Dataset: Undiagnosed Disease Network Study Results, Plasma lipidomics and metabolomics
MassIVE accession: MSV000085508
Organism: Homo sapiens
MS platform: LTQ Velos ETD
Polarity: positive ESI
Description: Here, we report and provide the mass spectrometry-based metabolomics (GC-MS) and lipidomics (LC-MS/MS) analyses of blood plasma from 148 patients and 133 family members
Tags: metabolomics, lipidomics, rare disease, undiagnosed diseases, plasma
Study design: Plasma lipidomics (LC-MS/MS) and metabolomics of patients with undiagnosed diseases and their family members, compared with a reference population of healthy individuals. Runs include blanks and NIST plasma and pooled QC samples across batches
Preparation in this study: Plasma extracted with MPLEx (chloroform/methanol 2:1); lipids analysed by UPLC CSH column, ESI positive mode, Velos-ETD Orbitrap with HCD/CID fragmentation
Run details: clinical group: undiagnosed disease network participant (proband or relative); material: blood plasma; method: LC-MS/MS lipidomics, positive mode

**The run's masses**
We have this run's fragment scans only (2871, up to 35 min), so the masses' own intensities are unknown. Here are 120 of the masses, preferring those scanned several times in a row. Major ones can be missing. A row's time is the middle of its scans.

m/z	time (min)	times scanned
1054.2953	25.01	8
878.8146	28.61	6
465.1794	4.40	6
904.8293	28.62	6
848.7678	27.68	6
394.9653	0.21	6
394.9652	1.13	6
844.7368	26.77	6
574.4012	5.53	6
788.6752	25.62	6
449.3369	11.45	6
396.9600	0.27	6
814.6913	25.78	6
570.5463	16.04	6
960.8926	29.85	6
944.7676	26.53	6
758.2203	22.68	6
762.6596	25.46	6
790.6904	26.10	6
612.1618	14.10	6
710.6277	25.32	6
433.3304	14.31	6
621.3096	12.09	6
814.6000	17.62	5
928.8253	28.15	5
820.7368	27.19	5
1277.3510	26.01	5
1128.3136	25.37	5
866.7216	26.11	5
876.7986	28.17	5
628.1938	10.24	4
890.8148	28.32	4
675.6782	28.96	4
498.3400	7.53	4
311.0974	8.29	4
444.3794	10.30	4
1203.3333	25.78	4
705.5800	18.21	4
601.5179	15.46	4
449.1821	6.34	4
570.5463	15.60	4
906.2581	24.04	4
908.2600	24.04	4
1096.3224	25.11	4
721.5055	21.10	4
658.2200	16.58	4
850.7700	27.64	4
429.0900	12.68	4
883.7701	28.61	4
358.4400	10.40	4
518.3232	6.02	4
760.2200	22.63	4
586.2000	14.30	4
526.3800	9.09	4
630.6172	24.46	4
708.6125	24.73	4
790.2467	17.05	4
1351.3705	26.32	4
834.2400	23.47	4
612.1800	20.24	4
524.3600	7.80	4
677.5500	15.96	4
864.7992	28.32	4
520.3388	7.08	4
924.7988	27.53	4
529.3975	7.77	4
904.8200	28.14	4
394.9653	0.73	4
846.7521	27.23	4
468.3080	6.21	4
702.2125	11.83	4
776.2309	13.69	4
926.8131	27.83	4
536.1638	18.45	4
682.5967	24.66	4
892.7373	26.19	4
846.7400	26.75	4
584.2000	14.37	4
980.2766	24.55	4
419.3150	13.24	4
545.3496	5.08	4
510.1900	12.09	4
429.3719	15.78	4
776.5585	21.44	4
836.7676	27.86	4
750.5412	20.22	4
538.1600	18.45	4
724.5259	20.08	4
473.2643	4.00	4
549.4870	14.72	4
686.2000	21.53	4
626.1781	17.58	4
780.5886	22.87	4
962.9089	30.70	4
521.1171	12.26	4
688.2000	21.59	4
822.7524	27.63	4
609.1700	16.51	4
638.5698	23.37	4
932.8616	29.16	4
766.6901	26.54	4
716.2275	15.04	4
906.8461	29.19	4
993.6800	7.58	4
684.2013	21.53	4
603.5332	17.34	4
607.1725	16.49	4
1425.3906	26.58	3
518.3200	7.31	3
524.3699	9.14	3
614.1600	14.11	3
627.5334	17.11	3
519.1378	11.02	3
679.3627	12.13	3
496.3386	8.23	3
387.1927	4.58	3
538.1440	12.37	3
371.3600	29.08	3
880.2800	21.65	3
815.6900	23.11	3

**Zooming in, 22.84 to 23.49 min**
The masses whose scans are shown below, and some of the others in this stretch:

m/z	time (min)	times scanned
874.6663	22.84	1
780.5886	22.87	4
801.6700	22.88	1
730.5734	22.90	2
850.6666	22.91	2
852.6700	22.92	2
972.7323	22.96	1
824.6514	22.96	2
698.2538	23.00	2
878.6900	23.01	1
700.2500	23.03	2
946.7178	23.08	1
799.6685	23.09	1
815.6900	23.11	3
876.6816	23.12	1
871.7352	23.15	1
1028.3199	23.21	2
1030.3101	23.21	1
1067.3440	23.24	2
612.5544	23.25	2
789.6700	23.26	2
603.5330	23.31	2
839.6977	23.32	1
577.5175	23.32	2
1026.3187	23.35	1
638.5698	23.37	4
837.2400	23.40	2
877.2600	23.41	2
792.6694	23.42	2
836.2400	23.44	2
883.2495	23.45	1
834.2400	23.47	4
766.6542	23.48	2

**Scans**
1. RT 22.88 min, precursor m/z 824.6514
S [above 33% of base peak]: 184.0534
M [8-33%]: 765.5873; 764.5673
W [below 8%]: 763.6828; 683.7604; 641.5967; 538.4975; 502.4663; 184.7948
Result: Ion formula probably C48H91NO7P+. A better scan would help confirm this.

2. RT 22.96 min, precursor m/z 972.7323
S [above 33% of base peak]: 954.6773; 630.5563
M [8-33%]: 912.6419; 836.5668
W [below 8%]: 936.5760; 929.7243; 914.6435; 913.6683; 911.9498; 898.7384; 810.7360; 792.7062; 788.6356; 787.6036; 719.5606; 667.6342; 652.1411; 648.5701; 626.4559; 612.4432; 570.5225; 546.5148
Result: Ion formula probably C54H102NO13+. A better scan would help confirm this. Much of the strong signal is not assigned to this ion.

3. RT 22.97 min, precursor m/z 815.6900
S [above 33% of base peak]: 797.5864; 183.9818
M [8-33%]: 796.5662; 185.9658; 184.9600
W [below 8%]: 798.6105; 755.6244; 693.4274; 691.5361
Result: Ion formula probably C47H94N2O6P+. The selected precursor is its M+2 isotope peak.

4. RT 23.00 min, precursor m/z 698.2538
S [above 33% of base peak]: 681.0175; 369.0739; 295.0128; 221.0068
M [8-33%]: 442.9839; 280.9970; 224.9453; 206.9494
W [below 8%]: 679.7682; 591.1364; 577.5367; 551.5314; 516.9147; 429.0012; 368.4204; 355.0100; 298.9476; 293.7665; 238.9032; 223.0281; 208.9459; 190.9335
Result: Reads as siloxane background ion. A better scan would help confirm this. (p = 0.93)

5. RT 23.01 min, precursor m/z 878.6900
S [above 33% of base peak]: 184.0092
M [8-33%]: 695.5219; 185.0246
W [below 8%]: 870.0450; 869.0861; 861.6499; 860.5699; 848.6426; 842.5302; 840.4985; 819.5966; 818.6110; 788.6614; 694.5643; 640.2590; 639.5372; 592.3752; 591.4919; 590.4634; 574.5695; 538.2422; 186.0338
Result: Ion formula probably C52H95NO7P+. The selected precursor is its M+2 isotope peak.

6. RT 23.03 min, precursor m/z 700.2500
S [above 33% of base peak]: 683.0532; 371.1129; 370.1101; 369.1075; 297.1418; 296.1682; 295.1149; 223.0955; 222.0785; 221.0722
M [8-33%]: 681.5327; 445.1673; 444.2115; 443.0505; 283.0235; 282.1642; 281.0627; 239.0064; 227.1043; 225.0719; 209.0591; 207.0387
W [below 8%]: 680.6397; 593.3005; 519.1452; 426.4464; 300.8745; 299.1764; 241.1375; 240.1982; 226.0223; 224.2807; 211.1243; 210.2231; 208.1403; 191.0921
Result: Reads as siloxane background ion. A better scan would help confirm this. (p = 0.93)

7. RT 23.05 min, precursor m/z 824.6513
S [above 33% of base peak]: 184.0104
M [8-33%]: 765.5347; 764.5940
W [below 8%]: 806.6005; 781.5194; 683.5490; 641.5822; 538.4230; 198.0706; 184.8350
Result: Ion formula probably C48H91NO7P+. A better scan would help confirm this. Much of the strong signal is not assigned to this ion.

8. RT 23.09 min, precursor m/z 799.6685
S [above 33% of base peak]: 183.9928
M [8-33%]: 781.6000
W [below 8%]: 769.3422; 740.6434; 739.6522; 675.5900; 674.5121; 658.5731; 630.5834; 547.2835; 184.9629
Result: Probably SM 41:2;O2, C46H91N2O6P, as [M+H]+. A better scan would help confirm this. (p = 0.85).
Annotated peaks: 183.9928 C7H5O4P+•

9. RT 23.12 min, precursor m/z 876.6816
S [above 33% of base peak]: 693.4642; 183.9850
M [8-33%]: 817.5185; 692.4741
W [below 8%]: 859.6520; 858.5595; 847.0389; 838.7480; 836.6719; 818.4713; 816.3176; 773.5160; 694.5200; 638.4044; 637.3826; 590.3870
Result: Ion formula probably C52H95NO7P+. A better scan would help confirm this. Much of the strong signal is not assigned to this ion.

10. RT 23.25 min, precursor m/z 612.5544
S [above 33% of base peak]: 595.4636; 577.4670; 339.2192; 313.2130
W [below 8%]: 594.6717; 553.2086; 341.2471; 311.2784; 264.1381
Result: Ion formula C37H74NO5+; adduct and structure open. A better scan would help confirm this. Much of the strong signal is not assigned to this ion.

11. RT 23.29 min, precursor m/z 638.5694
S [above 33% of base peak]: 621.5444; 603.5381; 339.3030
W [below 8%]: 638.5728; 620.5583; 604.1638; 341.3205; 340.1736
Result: Ion formula probably C39H76NO5+.
Annotated peaks: 638.5728 C39H76NO5+ (precursor) | 621.5444 C39H73O5+ | 339.3030 C25H39+

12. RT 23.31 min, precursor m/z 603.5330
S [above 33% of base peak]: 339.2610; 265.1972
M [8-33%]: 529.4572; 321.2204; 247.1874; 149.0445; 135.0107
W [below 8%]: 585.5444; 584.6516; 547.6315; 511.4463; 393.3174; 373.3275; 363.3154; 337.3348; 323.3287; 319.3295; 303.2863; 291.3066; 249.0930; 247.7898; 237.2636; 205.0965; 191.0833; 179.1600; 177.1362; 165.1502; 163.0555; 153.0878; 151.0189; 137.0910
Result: Ion formula C39H71O4+; adduct and structure open. A better scan would help confirm this.

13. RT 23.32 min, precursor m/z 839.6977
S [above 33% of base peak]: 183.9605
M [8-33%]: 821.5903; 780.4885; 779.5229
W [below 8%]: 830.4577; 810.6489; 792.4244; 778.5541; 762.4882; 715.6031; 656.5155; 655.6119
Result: Ion formula probably C49H96N2O6P+. A better scan would help confirm this. Much of the strong signal is not assigned to this ion.

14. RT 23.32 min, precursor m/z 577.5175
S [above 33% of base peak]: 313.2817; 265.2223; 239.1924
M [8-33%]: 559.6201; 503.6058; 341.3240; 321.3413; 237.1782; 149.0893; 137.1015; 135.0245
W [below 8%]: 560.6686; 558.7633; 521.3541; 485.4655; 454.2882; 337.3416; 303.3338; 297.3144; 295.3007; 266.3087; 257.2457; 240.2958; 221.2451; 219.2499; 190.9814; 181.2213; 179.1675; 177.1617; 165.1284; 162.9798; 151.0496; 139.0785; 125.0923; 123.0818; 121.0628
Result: Ion formula C37H69O4+; adduct and structure open. A better scan would help confirm this. Much of the strong signal is not assigned to this ion.

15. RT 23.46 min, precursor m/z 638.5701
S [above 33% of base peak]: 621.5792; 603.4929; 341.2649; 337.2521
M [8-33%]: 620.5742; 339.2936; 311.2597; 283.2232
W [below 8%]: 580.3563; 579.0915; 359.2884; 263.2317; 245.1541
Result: Ion formula probably C39H76NO5+. Much of the strong signal is not assigned to this ion.

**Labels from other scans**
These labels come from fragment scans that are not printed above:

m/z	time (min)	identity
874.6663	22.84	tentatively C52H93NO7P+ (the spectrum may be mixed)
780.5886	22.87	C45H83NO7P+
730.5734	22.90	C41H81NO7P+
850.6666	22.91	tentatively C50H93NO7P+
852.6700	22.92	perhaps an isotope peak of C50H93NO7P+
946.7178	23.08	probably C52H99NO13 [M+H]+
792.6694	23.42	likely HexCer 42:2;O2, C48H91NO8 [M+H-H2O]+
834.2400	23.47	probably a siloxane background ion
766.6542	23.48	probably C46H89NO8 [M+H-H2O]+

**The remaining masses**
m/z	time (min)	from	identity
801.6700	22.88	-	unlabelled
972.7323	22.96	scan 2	tentatively C54H102NO13+ (the spectrum may be mixed)
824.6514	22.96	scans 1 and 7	tentatively C48H91NO7P+
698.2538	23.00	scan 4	probably a siloxane background ion
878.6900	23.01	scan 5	perhaps an isotope peak of C52H95NO7P+
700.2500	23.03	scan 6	probably a siloxane background ion
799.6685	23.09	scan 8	likely SM 41:2;O2, C46H91N2O6P [M+H]+
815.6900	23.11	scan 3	perhaps an isotope peak of C47H94N2O6P+
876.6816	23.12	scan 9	tentatively C52H95NO7P+ (the spectrum may be mixed)
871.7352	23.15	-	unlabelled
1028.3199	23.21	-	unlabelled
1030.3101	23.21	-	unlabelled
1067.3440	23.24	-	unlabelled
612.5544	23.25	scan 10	probably C37H74NO5+ (the spectrum may be mixed)
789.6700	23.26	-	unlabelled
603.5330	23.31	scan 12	probably C39H71O4+
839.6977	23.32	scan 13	tentatively C49H96N2O6P+ (the spectrum may be mixed)
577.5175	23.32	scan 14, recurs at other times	probably C37H69O4+ (the spectrum may be mixed) (perhaps background, or a peak's tail)
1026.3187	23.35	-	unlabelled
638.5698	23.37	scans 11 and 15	tentatively C39H76NO5+
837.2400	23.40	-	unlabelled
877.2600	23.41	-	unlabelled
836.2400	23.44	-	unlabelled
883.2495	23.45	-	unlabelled